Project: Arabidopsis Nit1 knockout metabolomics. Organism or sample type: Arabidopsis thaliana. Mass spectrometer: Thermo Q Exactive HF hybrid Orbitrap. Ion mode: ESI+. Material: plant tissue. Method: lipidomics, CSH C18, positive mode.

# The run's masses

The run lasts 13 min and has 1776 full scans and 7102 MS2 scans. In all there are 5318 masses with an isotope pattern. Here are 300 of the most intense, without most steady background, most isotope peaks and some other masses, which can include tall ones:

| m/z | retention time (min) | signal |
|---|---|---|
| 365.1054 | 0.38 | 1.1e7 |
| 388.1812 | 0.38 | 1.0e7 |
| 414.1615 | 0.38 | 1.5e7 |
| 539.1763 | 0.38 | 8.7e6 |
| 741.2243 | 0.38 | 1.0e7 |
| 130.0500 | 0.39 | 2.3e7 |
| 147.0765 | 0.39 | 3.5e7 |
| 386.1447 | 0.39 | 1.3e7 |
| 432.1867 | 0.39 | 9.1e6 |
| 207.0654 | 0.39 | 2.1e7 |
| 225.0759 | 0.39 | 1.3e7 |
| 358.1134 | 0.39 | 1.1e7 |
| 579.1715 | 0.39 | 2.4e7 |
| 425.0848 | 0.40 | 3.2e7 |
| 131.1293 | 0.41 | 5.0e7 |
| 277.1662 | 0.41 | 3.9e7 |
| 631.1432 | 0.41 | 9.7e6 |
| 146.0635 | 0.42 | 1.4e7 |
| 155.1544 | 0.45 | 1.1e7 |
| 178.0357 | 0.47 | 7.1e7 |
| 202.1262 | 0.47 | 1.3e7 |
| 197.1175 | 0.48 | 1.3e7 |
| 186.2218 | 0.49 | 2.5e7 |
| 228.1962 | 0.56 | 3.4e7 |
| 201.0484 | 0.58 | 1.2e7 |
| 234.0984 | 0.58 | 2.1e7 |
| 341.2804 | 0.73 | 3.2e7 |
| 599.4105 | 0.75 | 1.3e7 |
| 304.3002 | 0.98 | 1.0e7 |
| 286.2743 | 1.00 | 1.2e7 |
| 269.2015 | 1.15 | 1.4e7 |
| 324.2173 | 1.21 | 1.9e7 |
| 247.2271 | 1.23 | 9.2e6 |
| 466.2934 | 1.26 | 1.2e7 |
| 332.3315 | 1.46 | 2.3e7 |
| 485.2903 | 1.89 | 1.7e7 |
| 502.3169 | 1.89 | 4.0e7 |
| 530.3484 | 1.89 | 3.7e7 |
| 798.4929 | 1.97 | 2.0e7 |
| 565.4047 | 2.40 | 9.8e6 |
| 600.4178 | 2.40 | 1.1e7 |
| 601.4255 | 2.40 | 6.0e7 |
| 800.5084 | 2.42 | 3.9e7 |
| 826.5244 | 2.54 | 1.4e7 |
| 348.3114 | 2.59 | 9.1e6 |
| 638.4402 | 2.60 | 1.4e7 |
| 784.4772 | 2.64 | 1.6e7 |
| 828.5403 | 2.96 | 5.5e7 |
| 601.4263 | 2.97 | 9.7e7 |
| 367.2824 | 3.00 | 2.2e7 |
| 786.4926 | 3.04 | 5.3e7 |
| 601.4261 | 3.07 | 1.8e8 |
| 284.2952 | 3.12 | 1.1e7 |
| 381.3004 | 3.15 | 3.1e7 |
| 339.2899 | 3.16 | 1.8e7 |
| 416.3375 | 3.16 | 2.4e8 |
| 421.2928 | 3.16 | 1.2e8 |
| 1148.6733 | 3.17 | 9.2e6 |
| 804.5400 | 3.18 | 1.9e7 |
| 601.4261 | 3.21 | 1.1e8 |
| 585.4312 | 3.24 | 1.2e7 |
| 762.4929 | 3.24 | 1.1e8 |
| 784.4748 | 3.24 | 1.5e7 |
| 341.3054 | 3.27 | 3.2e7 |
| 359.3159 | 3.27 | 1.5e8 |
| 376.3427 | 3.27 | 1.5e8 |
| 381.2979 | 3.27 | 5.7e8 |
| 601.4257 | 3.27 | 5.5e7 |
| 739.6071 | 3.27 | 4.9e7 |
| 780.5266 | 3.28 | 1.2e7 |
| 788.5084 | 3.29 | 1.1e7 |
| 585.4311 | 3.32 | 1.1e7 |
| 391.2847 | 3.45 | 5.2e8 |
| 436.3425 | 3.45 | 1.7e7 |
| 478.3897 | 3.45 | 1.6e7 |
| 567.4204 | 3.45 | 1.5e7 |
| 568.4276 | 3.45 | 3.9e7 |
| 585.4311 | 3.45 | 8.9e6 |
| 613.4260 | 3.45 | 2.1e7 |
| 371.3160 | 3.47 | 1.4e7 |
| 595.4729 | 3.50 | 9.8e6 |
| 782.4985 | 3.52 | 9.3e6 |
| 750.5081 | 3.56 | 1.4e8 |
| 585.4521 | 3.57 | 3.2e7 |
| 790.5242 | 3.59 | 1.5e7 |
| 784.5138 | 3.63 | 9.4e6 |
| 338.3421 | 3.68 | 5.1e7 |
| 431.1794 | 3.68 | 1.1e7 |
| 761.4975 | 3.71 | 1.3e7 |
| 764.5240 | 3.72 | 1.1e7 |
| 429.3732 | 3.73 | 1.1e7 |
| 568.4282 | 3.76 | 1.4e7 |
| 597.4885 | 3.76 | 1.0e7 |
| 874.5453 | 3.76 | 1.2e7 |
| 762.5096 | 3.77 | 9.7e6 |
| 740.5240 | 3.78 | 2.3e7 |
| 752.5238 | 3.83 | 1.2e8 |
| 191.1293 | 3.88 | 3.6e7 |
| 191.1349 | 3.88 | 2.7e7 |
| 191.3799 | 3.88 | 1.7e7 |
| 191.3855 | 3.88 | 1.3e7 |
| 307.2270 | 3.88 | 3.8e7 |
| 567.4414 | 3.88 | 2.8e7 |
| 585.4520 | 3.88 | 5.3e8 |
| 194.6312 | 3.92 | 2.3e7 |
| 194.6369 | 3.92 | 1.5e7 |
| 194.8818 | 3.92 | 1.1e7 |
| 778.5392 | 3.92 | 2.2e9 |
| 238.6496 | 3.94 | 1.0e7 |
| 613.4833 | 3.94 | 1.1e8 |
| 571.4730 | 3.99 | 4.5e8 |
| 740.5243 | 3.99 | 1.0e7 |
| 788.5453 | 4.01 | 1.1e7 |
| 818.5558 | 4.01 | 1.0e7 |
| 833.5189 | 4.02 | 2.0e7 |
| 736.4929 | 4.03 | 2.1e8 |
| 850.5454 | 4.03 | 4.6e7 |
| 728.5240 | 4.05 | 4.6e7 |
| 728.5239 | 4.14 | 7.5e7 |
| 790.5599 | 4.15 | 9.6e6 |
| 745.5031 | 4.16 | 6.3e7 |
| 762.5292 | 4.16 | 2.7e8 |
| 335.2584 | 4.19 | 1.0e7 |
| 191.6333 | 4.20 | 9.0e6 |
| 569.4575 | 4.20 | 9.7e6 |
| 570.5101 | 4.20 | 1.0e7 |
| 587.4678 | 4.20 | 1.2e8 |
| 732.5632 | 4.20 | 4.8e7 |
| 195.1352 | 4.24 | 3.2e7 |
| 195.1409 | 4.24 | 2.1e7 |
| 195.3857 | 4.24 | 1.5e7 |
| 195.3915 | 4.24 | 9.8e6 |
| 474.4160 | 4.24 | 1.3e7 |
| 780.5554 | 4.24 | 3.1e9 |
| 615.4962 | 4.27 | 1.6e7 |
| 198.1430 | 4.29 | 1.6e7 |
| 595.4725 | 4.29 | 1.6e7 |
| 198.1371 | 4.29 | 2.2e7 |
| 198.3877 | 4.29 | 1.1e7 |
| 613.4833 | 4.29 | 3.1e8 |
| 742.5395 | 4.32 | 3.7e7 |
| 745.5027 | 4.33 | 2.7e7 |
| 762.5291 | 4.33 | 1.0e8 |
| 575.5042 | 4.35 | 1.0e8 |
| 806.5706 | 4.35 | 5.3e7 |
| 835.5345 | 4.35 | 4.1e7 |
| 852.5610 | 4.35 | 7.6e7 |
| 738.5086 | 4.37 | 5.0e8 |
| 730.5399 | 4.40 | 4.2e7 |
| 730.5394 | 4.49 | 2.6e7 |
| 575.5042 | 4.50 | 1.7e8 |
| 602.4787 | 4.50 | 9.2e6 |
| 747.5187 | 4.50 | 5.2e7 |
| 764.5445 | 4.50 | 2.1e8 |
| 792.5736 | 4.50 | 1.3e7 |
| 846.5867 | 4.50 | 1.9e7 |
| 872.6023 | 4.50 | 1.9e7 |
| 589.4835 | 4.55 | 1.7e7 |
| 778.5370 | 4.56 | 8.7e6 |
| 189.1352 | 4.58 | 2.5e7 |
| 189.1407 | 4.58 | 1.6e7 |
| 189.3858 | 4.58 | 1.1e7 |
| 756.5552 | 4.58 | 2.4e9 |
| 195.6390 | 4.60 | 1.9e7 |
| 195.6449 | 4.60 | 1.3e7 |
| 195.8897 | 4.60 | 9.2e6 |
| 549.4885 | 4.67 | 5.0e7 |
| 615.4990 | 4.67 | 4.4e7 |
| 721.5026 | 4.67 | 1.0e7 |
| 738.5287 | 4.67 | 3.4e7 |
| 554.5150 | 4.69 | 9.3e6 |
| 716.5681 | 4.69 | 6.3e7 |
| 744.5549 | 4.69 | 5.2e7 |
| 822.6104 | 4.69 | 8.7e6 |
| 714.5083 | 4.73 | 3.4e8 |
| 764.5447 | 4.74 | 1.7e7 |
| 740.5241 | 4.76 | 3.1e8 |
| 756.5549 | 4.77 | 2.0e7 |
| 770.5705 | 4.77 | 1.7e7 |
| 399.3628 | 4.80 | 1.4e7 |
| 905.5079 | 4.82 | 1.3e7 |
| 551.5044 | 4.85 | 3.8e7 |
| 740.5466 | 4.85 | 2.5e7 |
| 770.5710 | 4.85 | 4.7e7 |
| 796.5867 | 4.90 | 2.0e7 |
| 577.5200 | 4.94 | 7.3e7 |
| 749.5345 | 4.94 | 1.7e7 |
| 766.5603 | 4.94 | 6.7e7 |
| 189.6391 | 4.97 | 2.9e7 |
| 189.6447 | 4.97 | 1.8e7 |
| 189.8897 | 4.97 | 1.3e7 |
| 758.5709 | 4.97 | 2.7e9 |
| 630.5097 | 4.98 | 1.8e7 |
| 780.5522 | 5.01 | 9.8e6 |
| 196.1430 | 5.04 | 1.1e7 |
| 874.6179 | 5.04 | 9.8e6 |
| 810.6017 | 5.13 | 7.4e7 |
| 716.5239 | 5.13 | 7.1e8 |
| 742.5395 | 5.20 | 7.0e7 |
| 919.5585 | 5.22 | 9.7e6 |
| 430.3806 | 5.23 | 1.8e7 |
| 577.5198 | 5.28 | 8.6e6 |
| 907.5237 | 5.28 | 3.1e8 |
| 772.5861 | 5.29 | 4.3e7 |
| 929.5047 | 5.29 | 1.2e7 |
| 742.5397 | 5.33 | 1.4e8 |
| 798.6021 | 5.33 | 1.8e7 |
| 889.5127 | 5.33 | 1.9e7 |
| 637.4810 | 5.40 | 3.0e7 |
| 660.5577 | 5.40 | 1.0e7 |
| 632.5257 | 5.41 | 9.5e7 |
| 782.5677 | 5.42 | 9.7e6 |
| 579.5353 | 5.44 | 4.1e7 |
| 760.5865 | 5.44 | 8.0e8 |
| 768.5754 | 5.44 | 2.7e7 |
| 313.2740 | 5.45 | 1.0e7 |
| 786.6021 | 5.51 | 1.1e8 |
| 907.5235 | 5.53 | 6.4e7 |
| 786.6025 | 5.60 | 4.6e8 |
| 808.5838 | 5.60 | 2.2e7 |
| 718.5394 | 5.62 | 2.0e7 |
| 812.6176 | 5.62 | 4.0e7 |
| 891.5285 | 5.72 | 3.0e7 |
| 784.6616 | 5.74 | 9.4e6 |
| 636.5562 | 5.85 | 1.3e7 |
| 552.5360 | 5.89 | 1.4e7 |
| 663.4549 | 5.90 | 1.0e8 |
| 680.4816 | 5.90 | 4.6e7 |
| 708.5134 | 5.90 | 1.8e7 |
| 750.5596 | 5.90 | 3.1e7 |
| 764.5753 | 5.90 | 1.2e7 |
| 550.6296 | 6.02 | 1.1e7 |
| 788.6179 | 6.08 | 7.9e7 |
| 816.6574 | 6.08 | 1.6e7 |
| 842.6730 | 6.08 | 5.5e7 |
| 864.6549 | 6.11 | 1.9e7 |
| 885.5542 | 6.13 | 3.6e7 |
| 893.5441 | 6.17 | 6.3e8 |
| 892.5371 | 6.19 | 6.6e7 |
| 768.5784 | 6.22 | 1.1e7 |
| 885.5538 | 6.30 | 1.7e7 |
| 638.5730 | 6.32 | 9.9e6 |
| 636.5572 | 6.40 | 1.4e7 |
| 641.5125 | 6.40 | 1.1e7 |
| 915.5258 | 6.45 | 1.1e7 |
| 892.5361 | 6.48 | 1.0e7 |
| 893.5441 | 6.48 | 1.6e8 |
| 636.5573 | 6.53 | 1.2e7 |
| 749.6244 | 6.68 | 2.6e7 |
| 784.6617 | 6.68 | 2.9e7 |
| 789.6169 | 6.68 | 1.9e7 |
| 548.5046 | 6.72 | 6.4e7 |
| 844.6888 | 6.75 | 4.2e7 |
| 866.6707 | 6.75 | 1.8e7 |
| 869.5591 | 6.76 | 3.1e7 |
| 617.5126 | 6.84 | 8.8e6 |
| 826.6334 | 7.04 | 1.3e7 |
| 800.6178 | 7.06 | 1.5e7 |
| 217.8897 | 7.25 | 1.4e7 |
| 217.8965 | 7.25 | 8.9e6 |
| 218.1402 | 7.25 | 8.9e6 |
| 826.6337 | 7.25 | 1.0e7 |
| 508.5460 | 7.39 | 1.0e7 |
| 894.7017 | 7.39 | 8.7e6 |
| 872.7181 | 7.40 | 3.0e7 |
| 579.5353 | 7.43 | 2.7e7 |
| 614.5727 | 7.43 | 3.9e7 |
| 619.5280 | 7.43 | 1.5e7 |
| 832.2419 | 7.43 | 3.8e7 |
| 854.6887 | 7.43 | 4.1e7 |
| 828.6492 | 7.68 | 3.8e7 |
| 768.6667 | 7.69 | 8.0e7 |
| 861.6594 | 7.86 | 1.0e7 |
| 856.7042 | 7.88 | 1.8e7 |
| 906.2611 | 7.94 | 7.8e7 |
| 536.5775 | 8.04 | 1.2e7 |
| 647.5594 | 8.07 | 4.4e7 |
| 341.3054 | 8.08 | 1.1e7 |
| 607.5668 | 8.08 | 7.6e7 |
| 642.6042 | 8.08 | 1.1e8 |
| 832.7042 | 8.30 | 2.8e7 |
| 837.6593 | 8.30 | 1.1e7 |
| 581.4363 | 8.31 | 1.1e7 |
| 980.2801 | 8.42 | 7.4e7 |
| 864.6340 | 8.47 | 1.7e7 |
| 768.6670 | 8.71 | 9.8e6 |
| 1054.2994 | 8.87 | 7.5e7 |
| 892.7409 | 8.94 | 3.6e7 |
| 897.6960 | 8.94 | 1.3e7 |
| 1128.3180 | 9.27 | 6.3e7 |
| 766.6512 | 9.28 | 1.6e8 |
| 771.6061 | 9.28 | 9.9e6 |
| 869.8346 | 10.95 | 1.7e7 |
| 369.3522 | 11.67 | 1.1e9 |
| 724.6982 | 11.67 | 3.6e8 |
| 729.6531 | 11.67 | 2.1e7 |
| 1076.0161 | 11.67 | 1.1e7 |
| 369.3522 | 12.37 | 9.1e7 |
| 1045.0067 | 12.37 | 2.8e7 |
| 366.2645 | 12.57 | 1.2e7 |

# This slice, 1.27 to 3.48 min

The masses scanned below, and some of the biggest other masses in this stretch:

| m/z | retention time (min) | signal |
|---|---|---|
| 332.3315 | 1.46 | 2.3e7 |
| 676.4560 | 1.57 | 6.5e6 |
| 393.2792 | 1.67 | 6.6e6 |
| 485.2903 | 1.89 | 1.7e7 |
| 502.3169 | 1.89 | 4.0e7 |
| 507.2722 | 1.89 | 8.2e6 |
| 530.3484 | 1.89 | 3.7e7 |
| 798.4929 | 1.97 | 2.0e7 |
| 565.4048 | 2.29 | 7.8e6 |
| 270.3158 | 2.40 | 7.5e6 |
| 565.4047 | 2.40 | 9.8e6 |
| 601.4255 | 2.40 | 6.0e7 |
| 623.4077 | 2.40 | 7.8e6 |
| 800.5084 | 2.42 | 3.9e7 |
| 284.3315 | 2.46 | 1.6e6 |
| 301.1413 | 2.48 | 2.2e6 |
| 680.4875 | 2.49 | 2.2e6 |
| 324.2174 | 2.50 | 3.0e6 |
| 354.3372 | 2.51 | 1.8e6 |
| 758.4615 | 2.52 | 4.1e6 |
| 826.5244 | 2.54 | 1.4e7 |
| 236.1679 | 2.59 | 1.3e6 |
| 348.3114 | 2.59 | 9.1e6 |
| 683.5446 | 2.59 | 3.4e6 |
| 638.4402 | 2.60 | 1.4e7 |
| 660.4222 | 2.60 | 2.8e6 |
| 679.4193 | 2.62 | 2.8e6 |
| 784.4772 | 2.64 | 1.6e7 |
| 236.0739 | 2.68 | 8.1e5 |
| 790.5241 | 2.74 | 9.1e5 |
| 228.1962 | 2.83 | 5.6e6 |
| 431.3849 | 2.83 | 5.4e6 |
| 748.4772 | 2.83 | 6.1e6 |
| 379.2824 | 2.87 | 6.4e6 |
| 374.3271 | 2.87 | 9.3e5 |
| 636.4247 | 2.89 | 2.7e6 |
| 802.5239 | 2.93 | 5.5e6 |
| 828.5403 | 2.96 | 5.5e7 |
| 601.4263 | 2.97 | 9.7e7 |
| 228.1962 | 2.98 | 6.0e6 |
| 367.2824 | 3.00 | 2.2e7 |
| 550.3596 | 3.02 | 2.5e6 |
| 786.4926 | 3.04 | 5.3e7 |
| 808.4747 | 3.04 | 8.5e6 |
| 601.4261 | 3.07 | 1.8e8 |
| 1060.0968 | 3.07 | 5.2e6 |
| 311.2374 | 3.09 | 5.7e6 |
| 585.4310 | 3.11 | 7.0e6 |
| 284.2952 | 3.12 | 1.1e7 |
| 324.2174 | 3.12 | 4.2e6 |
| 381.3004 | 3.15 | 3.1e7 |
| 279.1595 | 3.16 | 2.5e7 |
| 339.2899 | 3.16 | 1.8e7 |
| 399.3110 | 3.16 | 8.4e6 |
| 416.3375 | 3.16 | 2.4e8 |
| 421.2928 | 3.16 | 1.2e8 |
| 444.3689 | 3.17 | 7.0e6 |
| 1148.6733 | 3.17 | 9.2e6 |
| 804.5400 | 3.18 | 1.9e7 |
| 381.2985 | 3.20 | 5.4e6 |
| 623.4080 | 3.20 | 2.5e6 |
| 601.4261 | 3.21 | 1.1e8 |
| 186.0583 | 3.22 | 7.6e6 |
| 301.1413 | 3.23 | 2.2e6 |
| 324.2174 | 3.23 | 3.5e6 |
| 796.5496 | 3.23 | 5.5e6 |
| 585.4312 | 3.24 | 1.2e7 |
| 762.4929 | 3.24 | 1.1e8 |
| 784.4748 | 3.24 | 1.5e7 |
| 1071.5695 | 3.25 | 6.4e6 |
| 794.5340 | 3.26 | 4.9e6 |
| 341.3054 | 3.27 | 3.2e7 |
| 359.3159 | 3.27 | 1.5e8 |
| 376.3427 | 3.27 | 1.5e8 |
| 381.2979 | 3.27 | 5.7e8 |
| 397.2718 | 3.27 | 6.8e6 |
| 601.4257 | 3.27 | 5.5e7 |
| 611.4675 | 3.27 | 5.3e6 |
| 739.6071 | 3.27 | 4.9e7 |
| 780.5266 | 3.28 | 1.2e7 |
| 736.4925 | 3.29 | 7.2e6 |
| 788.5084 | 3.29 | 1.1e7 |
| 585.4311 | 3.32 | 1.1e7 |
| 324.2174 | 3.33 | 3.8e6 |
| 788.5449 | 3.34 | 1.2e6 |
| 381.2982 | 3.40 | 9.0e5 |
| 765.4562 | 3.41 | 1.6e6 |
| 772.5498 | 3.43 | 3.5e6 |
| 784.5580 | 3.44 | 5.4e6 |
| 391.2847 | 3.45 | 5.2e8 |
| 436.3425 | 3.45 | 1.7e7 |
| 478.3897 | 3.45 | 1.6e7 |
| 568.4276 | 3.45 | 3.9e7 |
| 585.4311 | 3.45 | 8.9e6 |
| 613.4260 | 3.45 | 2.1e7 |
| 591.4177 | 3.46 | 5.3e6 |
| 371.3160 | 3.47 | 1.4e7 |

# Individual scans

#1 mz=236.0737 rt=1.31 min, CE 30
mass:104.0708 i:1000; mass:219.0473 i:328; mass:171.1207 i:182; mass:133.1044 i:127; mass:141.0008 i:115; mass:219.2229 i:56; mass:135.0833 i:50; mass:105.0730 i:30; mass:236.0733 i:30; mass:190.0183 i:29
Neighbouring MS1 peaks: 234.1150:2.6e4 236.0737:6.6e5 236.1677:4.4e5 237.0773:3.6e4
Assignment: Precursor loses NH3 to 219.0473. Fragments with one fitting formula: 104.0708 C4H10NO2+. Ranked ion formulas (unconfirmed): C6H15NNaO7+ 0.11. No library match.

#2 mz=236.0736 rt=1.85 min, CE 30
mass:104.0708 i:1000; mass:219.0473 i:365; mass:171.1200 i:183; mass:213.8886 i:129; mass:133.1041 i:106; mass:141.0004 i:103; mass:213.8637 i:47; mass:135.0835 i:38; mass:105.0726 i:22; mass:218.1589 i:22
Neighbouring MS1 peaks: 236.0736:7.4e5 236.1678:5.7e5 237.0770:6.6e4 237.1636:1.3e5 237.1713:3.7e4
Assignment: Precursor loses NH3 to 219.0473. Fragments with one fitting formula: 104.0708 C4H10NO2+. No formula scored well. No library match.

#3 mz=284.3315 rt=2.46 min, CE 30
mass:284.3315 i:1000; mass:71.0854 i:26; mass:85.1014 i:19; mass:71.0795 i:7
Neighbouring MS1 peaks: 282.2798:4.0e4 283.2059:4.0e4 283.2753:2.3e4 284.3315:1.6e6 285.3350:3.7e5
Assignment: Ion formula C19H42N+; adduct and structure open. Estimated probability 1.00. Likely class: Organonitrogen compounds.
Peak formulas, by exact mass:
  m/z 284.3315 C19H42N+ (precursor)
  m/z 85.1014 C6H13+
  m/z 71.0854 C5H11+

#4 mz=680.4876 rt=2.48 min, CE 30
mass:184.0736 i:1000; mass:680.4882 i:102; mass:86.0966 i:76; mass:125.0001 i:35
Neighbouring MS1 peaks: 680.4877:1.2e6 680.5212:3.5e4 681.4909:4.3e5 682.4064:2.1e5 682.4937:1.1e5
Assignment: Best ion formula, uncertain: C35H71NO9P+. Estimated probability 0.68. Likely class: Glycerophospholipids.
Peak formulas, by exact mass:
  m/z 680.4882 C35H71NO9P+ (precursor)
  m/z 184.0736 C5H15NO4P+
  m/z 86.0966 C5H12N+

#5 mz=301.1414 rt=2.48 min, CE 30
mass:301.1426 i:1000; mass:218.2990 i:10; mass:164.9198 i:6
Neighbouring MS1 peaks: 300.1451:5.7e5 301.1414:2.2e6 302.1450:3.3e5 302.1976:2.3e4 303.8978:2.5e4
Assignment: Ion formula C16H22NaO4+; adduct and structure open. Another ion of the same compound would help confirm this.

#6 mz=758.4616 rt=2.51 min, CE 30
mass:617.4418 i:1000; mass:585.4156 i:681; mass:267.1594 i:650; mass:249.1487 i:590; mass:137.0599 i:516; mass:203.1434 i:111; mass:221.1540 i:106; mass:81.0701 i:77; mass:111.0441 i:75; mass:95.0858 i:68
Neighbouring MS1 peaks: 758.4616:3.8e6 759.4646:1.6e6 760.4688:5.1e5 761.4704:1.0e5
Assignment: Best ion formula, uncertain: C39H69NO11P+. Estimated probability 0.74.
Peak formulas, by exact mass:
  m/z 617.4418 C37H61O7+
  m/z 585.4156 C36H57O6+
  m/z 267.1594 C15H23O4+
  m/z 249.1487 C15H21O3+
  m/z 221.1540 C14H21O2+
  m/z 203.1434 C14H19O+
  m/z 137.0599 C8H9O2+
  m/z 111.0441 C6H7O2+
  m/z 95.0858 C7H11+
  m/z 81.0701 C6H9+

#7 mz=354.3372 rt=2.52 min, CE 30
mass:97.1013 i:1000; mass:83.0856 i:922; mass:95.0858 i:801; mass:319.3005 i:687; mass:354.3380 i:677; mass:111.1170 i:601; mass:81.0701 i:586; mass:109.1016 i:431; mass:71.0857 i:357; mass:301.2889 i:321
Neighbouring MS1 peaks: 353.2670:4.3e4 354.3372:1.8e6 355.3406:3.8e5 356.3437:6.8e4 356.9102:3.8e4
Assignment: Ion formula C22H44NO2+; adduct and structure open. Estimated probability 0.96.
Peak formulas, by exact mass:
  m/z 354.3380 C22H44NO2+ (precursor)
  m/z 319.3005 C22H39O+ loss of H2O + NH3
  m/z 301.2889 C22H37+ loss of 2 H2O + NH3
  m/z 111.1170 C8H15+
  m/z 109.1016 C8H13+
  m/z 97.1013 C7H13+
  m/z 95.0858 C7H11+
  m/z 83.0856 C6H11+
  m/z 81.0701 C6H9+
  m/z 71.0857 C5H11+

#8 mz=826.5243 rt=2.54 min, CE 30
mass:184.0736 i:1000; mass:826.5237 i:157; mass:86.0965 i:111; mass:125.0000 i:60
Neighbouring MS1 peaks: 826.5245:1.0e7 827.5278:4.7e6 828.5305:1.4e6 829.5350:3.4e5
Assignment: Best ion formula, uncertain: C44H77NO11P+. Estimated probability 0.71. Likely class: Glycerophospholipids. Another ion of the same compound would help confirm this.
Peak formulas, by exact mass:
  m/z 826.5237 C44H77NO11P+ (precursor)
  m/z 184.0736 C5H15NO4P+
  m/z 125.0000 C2H6O4P+
  m/z 86.0965 C5H12N+

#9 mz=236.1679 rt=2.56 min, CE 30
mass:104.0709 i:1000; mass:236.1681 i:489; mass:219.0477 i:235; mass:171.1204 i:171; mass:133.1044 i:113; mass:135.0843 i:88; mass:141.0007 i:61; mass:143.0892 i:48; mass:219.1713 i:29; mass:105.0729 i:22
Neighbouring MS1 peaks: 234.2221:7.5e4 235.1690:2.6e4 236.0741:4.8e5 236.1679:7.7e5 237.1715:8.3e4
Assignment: Ranked ion formulas (unconfirmed): C11H26NO2S+ 0.51. The first would be C11H25NO2S as [M+H]+. Assuming C11H26NO2S+: assigned product ions: 171.1204 C10H19S+, 143.0892 C8H15S+, 135.0843 C6H15OS+, 133.1044 C7H17S+, 104.0709 C4H10NO2+. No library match.

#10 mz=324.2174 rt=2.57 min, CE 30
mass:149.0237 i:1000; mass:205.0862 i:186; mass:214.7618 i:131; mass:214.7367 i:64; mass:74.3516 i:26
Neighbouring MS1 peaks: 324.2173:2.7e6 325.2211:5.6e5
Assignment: Ion formula C18H30NO4+; adduct and structure open. Estimated probability 0.91.
Peak formulas, by exact mass:
  m/z 149.0237 C8H5O3+

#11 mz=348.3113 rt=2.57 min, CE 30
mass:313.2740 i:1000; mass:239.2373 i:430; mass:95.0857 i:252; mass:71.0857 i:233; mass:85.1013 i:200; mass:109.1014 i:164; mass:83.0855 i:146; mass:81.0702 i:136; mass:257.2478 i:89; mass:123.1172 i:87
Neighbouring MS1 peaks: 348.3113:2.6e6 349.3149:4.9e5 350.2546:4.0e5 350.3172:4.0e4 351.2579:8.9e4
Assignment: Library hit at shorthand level: MG 16:0 | C19H38O4 | [M+NH4]+.
Peak formulas, by exact mass:
  m/z 313.2740 C19H37O3+ loss of H2O + NH3
  m/z 257.2478 C16H33O2+ loss of C3H9NO2
  m/z 239.2373 C16H31O+
  m/z 123.1172 C9H15+
  m/z 109.1014 C8H13+
  m/z 95.0857 C7H11+
  m/z 85.1013 C6H13+
  m/z 83.0855 C6H11+
  m/z 81.0702 C6H9+
  m/z 71.0857 C5H11+

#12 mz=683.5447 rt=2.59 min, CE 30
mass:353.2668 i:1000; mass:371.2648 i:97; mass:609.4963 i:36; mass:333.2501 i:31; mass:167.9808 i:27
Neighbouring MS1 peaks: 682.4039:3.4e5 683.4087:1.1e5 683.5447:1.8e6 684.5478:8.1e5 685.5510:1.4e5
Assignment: Elutes with scan 11, and together they fit one molecule, C19H38O4, as [M+NH4]+ there and [2M+Na]+ here. That would make the ion C38H76NaO8+.
Peak formulas, by exact mass:
  m/z 353.2668 C19H38NaO4+

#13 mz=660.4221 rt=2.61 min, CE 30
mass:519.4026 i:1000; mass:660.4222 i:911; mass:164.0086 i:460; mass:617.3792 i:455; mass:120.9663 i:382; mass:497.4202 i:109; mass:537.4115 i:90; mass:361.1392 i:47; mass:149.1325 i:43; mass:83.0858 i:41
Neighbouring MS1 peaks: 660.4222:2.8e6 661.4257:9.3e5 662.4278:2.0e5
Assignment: A weak lead: PE 27:0;O, C32H64NO9P, [M+Na]+. Estimated probability 0.53.
Peak formulas, by exact mass:
  m/z 660.4222 C32H64NNaO9P+ (precursor)
  m/z 617.3792 C30H59NaO9P+ loss of C2H5N
  m/z 519.4026 C30H56NaO5+
  m/z 497.4202 C30H57O5+
  m/z 361.1392 C14H27NaO7P+
  m/z 164.0086 C2H8NNaO4P+
  m/z 149.1325 C11H17+
  m/z 83.0858 C6H11+

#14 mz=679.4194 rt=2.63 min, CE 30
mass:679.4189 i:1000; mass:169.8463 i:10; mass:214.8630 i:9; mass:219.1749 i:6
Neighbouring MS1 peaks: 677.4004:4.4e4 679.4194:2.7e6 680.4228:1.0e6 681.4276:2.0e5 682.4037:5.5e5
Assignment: Best ion formula, uncertain: C39H60NaO8+. A better scan would help confirm this.

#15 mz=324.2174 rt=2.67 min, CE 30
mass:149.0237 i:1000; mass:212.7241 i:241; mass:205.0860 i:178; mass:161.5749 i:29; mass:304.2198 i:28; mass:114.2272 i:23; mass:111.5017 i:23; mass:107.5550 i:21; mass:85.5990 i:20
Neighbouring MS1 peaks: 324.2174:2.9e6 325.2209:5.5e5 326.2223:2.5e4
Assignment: Ion C18H30NO4+, likely [M+NH4]+ of C18H26O4; structure open. Estimated probability 0.96.
Possible structures for C18H26O4 [M+NH4]+ (probability):
  1-O-butyl 2-O-hexyl benzene-1,2-dicarboxylate, CCCCCCOC(=O)c1ccccc1C(=O)OCCCC: 13%
  other: 87%
Peak formulas, by exact mass:
  m/z 149.0237 C8H5O3+

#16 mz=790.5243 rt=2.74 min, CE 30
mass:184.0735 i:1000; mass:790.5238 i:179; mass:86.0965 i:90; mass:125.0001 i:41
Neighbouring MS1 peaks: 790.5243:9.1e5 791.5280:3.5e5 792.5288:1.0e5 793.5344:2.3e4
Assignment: Best ion formula, uncertain: C41H77NO11P+. Estimated probability 0.80.
Peak formulas, by exact mass:
  m/z 790.5238 C41H77NO11P+ (precursor)
  m/z 184.0735 C5H15NO4P+
  m/z 125.0001 C2H6O4P+
  m/z 86.0965 C5H12N+

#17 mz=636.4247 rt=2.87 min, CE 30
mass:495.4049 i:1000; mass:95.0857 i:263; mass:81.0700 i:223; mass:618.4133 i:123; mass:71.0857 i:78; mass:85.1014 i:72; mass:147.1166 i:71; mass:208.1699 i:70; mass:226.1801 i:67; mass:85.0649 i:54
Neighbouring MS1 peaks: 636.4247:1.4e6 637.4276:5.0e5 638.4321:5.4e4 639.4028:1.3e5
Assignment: A weak lead: PE 27:1;O, C32H62NO9P, [M+H]+. Estimated probability 0.71.
Peak formulas, by exact mass:
  m/z 618.4133 C32H61NO8P+ loss of H2O
  m/z 495.4049 C30H55O5+
  m/z 226.1801 C13H24NO2+
  m/z 208.1699 C13H22NO+
  m/z 147.1166 C11H15+
  m/z 95.0857 C7H11+
  m/z 85.1014 C6H13+
  m/z 85.0649 C5H9O+
  m/z 81.0700 C6H9+
  m/z 71.0857 C5H11+

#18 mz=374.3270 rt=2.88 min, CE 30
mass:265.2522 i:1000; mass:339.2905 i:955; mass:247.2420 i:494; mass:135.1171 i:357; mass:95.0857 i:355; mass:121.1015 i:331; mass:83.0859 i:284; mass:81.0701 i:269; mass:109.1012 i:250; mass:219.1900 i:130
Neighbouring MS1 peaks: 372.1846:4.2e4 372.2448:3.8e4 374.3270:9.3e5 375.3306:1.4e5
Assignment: A weak lead: MG 18:1, C21H40O4, [M+NH4]+. Estimated probability 0.53.
Peak formulas, by exact mass:
  m/z 339.2905 C21H39O3+ loss of H2O + NH3
  m/z 265.2522 C18H33O+
  m/z 247.2420 C18H31+
  m/z 135.1171 C10H15+
  m/z 121.1015 C9H13+
  m/z 109.1012 C8H13+
  m/z 95.0857 C7H11+
  m/z 83.0859 C6H11+
  m/z 81.0701 C6H9+

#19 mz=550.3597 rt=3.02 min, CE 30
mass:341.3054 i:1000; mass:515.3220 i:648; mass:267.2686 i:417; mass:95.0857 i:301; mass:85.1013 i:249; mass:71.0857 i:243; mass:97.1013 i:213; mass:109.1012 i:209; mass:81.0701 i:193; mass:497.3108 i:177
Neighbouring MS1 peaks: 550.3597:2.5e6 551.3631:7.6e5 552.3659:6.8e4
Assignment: Tentatively CCCCCCCCCCCCCCCCCC(=O)OCC(O)COC(=O)CC(O)(CC(=O)O)C(=O)O or a related isomer (C27H48O10, [M+NH4]+). Estimated probability 0.51.
Possible structures for C27H48O10 [M+NH4]+ (probability):
  CCCCCCCCCCCCCCCCCC(=O)OCC(O)COC(=O)CC(O)(CC(=O)O)C(=O)O: 28%
  CCCCCCCCCCCCCCCCCC(=O)OCC(CO)OC(=O)CC(O)(CC(=O)O)C(=O)O: 8%
  CCCCCCCCCCCCCCCCCC(=O)OC(CO)COC(=O)CC(O)(CC(=O)O)C(=O)O: 4%
  other: 60%
Peak formulas, by exact mass:
  m/z 515.3220 C27H47O9+ loss of H2O + NH3
  m/z 497.3108 C27H45O8+ loss of 2 H2O + NH3
  m/z 341.3054 C21H41O3+
  m/z 267.2686 C18H35O+
  m/z 109.1012 C8H13+
  m/z 97.1013 C7H13+
  m/z 95.0857 C7H11+
  m/z 85.1013 C6H13+
  m/z 81.0701 C6H9+
  m/z 71.0857 C5H11+

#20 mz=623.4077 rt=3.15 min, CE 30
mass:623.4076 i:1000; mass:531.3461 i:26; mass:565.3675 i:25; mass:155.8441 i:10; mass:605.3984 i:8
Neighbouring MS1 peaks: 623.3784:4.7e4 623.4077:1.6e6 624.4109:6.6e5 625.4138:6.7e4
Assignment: Ion C40H56NaO4+, likely [M+Na]+ of C40H56O4; structure open.

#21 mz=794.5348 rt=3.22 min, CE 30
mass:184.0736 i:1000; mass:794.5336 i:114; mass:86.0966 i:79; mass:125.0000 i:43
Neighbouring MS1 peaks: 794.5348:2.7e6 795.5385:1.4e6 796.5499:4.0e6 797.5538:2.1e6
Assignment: Probably PC 36:6;O, C44H76NO9P, as [M+H]+. Estimated probability 0.87.
Peak formulas, by exact mass:
  m/z 794.5336 C44H77NO9P+ (precursor)
  m/z 184.0736 C5H15NO4P+
  m/z 125.0000 C2H6O4P+
  m/z 86.0966 C5H12N+

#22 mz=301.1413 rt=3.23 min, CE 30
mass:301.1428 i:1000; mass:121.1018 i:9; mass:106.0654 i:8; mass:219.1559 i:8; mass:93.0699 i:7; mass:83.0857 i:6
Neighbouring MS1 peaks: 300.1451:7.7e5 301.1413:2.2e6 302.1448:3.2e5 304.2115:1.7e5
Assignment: Tentatively Dibutyl phthalate, CCCCOC(=O)c1ccccc1C(=O)OCCCC or a related isomer (C16H22O4, [M+Na]+). Another ion of the same compound would help confirm this. Estimated probability 0.59.
Peak formulas, by exact mass:
  m/z 301.1428 C16H22NaO4+ (precursor)
  m/z 121.1018 C9H13+
  m/z 93.0699 C7H9+
  m/z 83.0857 C6H11+

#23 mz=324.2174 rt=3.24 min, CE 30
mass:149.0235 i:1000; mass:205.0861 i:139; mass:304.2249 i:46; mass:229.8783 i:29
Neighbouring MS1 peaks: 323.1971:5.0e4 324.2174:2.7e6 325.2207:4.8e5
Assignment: Ion C18H30NO4+, likely [M+NH4]+ of C18H26O4; structure open. Estimated probability 0.96.
Possible structures for C18H26O4 [M+NH4]+ (probability):
  1-O-butyl 2-O-hexyl benzene-1,2-dicarboxylate, CCCCCCOC(=O)c1ccccc1C(=O)OCCCC: 13%
  other: 87%
Peak formulas, by exact mass:
  m/z 149.0235 C8H5O3+

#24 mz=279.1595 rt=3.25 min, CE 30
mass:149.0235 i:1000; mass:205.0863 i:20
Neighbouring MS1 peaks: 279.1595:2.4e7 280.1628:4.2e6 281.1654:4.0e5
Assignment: Tentatively Dibutyl phthalate, CCCCOC(=O)c1ccccc1C(=O)OCCCC or a related isomer (C16H22O4, [M+H]+). Estimated probability 0.64.
Possible structures for C16H22O4 [M+H]+ (probability):
  Dibutyl phthalate, CCCCOC(=O)c1ccccc1C(=O)OCCCC: 48%
  Diisobutyl phthalate, CC(C)COC(=O)c1ccccc1C(=O)OCC(C)C: 7%
  Octyl hydrogen phthalate, CCCCCCCCOC(=O)c1ccccc1C(=O)O: 5%
  MEHP, CCCCC(CC)COC(=O)c1ccccc1C(=O)O: 4%
  other: 36%
Peak formulas, by exact mass:
  m/z 149.0235 C8H5O3+

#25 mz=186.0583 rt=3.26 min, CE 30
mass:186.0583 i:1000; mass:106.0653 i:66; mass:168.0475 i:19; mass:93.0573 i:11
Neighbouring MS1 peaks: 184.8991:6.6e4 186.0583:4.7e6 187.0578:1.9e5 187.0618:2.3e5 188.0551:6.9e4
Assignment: Best ion formula, uncertain: C8H12NO2S+. This spectrum alone may not be enough to confirm it. Estimated probability 0.72.
Peak formulas, by exact mass:
  m/z 186.0583 C8H12NO2S+ (precursor)
  m/z 168.0475 C8H10NOS+ loss of H2O
  m/z 106.0653 C7H8N+ loss of CH4O2S
  m/z 93.0573 C6H7N+•

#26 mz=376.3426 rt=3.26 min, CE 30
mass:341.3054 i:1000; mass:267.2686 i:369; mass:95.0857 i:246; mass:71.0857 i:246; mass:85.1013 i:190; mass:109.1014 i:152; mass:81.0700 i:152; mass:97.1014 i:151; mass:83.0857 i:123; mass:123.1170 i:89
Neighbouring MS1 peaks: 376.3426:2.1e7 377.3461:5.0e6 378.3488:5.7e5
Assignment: MG 18:0, C21H42O4, [M+NH4]+ (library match). Branching and the place of the chain on the backbone are not determined.
Peak formulas, by exact mass:
  m/z 341.3054 C21H41O3+ loss of H2O + NH3
  m/z 267.2686 C18H35O+
  m/z 123.1170 C9H15+
  m/z 109.1014 C8H13+
  m/z 97.1014 C7H13+
  m/z 95.0857 C7H11+
  m/z 85.1013 C6H13+
  m/z 83.0857 C6H11+
  m/z 81.0700 C6H9+
  m/z 71.0857 C5H11+

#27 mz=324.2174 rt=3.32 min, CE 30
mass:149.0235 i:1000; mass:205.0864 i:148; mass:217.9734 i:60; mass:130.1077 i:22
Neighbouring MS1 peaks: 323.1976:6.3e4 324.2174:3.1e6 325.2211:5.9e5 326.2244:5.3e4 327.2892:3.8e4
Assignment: Ion C18H30NO4+, likely [M+NH4]+ of C18H26O4; structure open. Estimated probability 0.96.
Possible structures for C18H26O4 [M+NH4]+ (probability):
  1-O-butyl 2-O-hexyl benzene-1,2-dicarboxylate, CCCCCCOC(=O)c1ccccc1C(=O)OCCCC: 13%
  other: 87%
Peak formulas, by exact mass:
  m/z 149.0235 C8H5O3+

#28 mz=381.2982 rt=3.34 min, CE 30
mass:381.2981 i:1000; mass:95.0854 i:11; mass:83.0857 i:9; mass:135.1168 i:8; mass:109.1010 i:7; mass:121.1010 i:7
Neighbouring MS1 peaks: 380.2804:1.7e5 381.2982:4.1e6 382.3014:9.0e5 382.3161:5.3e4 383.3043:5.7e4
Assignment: Comes out with scan 26, and the two masses fit one molecule, C21H42O4, as [M+NH4]+ there and [M+Na]+ here. Probably MG 18:0, C21H42O4, as [M+Na]+. Another ion of the same compound would help confirm this. Estimated probability 0.73.
Peak formulas, by exact mass:
  m/z 381.2981 C21H42NaO4+ (precursor)
  m/z 135.1168 C10H15+
  m/z 121.1010 C9H13+
  m/z 109.1010 C8H13+
  m/z 95.0854 C7H11+
  m/z 83.0857 C6H11+

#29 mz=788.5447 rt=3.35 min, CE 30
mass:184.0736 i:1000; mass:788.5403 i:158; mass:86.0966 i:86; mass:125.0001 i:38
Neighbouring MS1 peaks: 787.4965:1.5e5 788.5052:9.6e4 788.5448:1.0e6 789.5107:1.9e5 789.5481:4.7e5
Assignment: Probably PS 36:2, C42H78NO10P, as [M+H]+. Estimated probability 0.84.
Peak formulas, by exact mass:
  m/z 788.5403 C42H79NO10P+ (precursor)
  m/z 184.0736 C5H15NO4P+
  m/z 86.0966 C5H12N+

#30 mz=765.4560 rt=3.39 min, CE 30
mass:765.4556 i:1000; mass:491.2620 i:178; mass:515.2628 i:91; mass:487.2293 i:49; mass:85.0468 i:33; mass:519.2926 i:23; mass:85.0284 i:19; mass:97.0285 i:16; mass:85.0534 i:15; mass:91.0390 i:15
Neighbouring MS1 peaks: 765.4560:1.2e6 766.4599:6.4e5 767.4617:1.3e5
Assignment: Fragments with one fitting formula: 97.0285 C5H5O2+, 91.0390 C3H7O3+, 85.0284 C4H5O2+. No formula scored well. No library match.

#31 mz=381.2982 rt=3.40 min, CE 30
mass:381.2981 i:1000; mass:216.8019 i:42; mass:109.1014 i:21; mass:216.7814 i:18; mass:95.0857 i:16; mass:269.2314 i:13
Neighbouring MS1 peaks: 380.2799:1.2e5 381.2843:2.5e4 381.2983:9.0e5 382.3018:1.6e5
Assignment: Best ion formula, uncertain: C21H42NaO4+. A better scan would help confirm this.

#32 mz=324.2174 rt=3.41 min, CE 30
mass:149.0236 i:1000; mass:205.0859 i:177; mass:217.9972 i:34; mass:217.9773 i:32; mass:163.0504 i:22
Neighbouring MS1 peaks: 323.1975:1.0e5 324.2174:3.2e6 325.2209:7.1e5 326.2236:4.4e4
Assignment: Ion C18H30NO4+, likely [M+NH4]+ of C18H26O4; structure open. Estimated probability 0.96.
Possible structures for C18H26O4 [M+NH4]+ (probability):
  1-O-butyl 2-O-hexyl benzene-1,2-dicarboxylate, CCCCCCOC(=O)c1ccccc1C(=O)OCCCC: 13%
  other: 87%
Peak formulas, by exact mass:
  m/z 149.0236 C8H5O3+

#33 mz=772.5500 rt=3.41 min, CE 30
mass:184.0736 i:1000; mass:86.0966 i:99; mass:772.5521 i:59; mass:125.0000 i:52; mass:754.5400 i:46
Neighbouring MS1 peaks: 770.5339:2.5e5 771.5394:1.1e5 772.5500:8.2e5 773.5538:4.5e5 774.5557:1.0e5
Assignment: Probably PC 34:3;O, C42H78NO9P, as [M+H]+. Estimated probability 0.87.
Peak formulas, by exact mass:
  m/z 772.5521 C42H79NO9P+ (precursor)
  m/z 754.5400 C42H77NO8P+ loss of H2O
  m/z 184.0736 C5H15NO4P+
  m/z 125.0000 C2H6O4P+
  m/z 86.0966 C5H12N+

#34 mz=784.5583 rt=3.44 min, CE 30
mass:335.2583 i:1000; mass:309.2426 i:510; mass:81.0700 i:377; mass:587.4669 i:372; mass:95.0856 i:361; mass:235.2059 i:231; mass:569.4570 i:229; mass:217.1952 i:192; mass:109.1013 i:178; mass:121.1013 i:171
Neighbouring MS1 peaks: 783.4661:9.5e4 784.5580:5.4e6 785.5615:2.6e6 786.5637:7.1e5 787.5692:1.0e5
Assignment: Best ion formula, uncertain: C43H78NO11+. This spectrum alone may not be enough to confirm it. Estimated probability 0.79.
Peak formulas, by exact mass:
  m/z 587.4669 C37H63O5+
  m/z 335.2583 C21H35O3+
  m/z 309.2426 C19H33O3+
  m/z 235.2059 C16H27O+
  m/z 217.1952 C16H25+
  m/z 121.1013 C9H13+
  m/z 109.1013 C8H13+
  m/z 95.0856 C7H11+
  m/z 81.0700 C6H9+

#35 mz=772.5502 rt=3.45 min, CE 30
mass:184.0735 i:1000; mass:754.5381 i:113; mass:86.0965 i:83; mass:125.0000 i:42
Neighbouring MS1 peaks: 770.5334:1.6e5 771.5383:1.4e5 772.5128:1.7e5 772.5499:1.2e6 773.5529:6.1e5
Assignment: Probably PC 34:3;O, C42H78NO9P, as [M+H]+. Estimated probability 0.86.
Peak formulas, by exact mass:
  m/z 754.5381 C42H77NO8P+ loss of H2O
  m/z 184.0735 C5H15NO4P+
  m/z 125.0000 C2H6O4P+
  m/z 86.0965 C5H12N+

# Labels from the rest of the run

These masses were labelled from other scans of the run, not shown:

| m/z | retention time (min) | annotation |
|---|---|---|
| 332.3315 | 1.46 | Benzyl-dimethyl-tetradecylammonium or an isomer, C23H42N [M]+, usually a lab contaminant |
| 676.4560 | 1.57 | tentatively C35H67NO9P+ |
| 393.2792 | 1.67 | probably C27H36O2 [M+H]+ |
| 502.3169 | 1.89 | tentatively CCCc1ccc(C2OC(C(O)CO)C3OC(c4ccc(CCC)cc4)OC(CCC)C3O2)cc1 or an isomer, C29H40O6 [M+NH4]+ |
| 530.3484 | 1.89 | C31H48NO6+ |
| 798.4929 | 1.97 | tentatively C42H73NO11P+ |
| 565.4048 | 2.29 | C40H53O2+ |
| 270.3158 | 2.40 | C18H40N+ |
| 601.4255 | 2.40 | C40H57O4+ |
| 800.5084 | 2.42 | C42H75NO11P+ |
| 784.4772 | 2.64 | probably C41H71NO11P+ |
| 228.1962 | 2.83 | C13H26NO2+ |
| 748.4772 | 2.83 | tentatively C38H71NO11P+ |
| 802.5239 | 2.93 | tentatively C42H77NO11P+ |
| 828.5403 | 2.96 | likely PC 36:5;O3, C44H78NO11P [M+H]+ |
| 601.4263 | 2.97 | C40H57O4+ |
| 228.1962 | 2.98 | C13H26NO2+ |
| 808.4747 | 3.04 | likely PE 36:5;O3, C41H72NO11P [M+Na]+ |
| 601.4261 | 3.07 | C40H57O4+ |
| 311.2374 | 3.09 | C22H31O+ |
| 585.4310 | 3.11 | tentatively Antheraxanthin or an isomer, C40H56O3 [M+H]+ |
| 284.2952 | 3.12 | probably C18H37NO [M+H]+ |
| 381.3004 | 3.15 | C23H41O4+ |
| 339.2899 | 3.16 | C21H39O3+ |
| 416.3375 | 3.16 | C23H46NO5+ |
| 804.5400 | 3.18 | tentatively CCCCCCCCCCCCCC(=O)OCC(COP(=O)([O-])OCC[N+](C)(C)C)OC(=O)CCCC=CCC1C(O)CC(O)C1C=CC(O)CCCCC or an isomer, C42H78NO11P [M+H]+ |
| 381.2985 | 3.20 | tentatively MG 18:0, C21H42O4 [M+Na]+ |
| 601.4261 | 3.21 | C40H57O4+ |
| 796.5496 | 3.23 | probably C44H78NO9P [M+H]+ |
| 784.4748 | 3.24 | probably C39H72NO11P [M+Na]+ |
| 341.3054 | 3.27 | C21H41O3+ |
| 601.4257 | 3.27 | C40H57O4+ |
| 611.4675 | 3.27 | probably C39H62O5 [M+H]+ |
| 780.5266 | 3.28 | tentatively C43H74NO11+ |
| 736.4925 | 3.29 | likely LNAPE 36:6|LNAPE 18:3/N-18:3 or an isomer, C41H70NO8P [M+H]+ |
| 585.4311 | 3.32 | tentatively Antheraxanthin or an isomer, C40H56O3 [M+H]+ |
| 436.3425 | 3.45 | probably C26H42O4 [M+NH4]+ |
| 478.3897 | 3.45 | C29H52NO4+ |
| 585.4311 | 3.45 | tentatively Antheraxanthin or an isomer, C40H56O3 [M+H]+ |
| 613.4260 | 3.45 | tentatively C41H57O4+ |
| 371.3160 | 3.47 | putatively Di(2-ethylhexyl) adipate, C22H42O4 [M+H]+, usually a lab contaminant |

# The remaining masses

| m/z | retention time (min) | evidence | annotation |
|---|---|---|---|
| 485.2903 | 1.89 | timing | probably [M+H]+ of the molecule that gives 502.3169 (C29H40O6) |
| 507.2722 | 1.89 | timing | probably [M+Na]+ of the molecule that gives 502.3169 (C29H40O6) |
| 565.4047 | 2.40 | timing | probably [M+H-2H2O]+ of the molecule that gives 601.4255 (C40H56O4) |
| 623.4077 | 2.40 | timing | probably [M+Na]+ of the molecule that gives 601.4255 (C40H56O4) |
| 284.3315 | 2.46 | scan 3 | C19H42N+ |
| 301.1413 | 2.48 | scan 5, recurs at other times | probably C16H22NaO4+ (perhaps background, or a peak's tail) |
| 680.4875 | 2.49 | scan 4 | tentatively C35H71NO9P+ |
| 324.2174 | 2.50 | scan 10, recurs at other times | C18H30NO4+ (perhaps background, or a peak's tail) |
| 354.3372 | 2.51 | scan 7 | C22H44NO2+ |
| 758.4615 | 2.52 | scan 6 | tentatively C39H69NO11P+ |
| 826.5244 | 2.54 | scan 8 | tentatively C44H77NO11P+ |
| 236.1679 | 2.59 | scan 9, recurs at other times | unknown (perhaps background, or a peak's tail) |
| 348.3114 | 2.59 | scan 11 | putatively MG 16:0, C19H38O4 [M+NH4]+ |
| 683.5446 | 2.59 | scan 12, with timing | probably [2M+Na]+ of the molecule that gives 348.3114 (putatively MG 16:0) |
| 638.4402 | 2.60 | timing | probably [M+H]+ of the molecule that gives 660.4222 (tentatively PE 27:0;O) |
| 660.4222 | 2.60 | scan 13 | tentatively PE 27:0;O, C32H64NO9P [M+Na]+ |
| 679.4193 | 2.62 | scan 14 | tentatively C39H60NaO8+ |
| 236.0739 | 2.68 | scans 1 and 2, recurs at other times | unknown (perhaps background, or a peak's tail) |
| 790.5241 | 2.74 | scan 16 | tentatively C41H77NO11P+ |
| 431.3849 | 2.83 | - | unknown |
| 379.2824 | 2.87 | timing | probably [M+Na]+ of the molecule that gives 374.3271 (tentatively MG 18:1) |
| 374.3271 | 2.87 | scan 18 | tentatively MG 18:1, C21H40O4 [M+NH4]+ |
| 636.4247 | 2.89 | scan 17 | tentatively PE 27:1;O, C32H62NO9P [M+H]+ |
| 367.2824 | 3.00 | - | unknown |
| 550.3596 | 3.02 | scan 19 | tentatively CCCCCCCCCCCCCCCCCC(=O)OCC(O)COC(=O)CC(O)(CC(=O)O)C(=O)O or an isomer, C27H48O10 [M+NH4]+ |
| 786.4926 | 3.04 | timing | probably [M+H]+ of the molecule that gives 808.4747 (likely PE 36:5;O3) |
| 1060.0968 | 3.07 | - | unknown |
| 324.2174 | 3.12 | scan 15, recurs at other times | probably C18H26O4 [M+NH4]+ (perhaps background, or a peak's tail) |
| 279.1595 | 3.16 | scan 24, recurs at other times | tentatively Dibutyl phthalate or an isomer, C16H22O4 [M+H]+, usually a lab contaminant (perhaps background, or a peak's tail) |
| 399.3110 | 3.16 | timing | probably [M+H]+ of the molecule that gives 416.3375 (C23H42O5) |
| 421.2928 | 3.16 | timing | probably [M+Na]+ of the molecule that gives 416.3375 (C23H42O5) |
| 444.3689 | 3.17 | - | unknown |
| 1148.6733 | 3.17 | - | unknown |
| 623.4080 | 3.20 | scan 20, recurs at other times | probably C40H56O4 [M+Na]+ (perhaps background, or a peak's tail) |
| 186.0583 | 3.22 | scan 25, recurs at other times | tentatively C8H12NO2S+ (perhaps background, or a peak's tail) |
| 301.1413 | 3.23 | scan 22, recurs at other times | tentatively Dibutyl phthalate or an isomer, C16H22O4 [M+Na]+, usually a lab contaminant (perhaps background, or a peak's tail) |
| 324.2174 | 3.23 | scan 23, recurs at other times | probably C18H26O4 [M+NH4]+ (perhaps background, or a peak's tail) |
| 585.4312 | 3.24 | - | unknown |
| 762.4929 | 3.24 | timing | probably [M+H]+ of the molecule that gives 784.4748 (C39H72NO11P) |
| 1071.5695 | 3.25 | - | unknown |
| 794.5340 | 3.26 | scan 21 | likely PC 36:6;O, C44H76NO9P [M+H]+ |
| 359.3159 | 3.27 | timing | probably [M+H]+ of the molecule that gives 381.2979 (likely MG 18:0) |
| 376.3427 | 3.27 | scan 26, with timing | probably [M+NH4]+ of the molecule that gives 381.2979 (likely MG 18:0) |
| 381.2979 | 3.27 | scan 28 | likely MG 18:0, C21H42O4 [M+Na]+ |
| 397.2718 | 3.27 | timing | probably [M+K]+ of the molecule that gives 381.2979 (likely MG 18:0) |
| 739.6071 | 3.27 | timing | probably [2M+Na]+ of the molecule that gives 381.2979 (likely MG 18:0) |
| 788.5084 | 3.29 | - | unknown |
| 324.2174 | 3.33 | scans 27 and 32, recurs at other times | probably C18H26O4 [M+NH4]+ (perhaps background, or a peak's tail) |
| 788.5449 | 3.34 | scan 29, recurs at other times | likely PS 36:2, C42H78NO10P [M+H]+ (perhaps background, or a peak's tail) |
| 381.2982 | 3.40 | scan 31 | tentatively C21H42NaO4+ |
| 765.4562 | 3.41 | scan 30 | unknown |
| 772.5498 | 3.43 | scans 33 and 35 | likely PC 34:3;O, C42H78NO9P [M+H]+ |
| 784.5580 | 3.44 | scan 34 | tentatively C43H78NO11+ |
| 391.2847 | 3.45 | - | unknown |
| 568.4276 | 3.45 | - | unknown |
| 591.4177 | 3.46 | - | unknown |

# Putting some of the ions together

- At 1.89 min, 3 masses probably come from one molecule, tentatively CCCc1ccc(C2OC(C(O)CO)C3OC(c4ccc(CCC)cc4)OC(CCC)C3O2)cc1 or an isomer (C29H40O6): 502.3169 [M+NH4]+, 485.2903 [M+H]+ and 507.2722 [M+Na]+.
- At 2.40 min, 3 masses probably come from one molecule, C40H56O4: 601.4255 [M+H]+, 623.4077 [M+Na]+ and 565.4047 [M+H-2H2O]+.
- At 2.59 min, 2 masses probably come from one molecule, putatively MG 16:0 (C19H38O4): 348.3114 [M+NH4]+ and 683.5446 [2M+Na]+.
- At 2.60 min, 2 masses probably come from one molecule, tentatively PE 27:0;O (C32H64NO9P): 660.4222 [M+Na]+ and 638.4402 [M+H]+.
- At 2.87 min, 2 masses probably come from one molecule, tentatively MG 18:1 (C21H40O4): 374.3271 [M+NH4]+ and 379.2824 [M+Na]+.
- At 3.04 min, 2 masses probably come from one molecule, likely PE 36:5;O3 (C41H72NO11P): 808.4747 [M+Na]+ and 786.4926 [M+H]+.
- At 3.16 min, 3 masses probably come from one molecule, C23H42O5: 416.3375 [M+NH4]+, 399.3110 [M+H]+ and 421.2928 [M+Na]+.
- At 3.24 min, 2 masses probably come from one molecule, C39H72NO11P: 784.4748 [M+Na]+ and 762.4929 [M+H]+.
- At 3.27 min, 5 masses probably come from one molecule, likely MG 18:0 (C21H42O4): 381.2979 [M+Na]+, 359.3159 [M+H]+, 376.3427 [M+NH4]+, 397.2718 [M+K]+ and 739.6071 [2M+Na]+.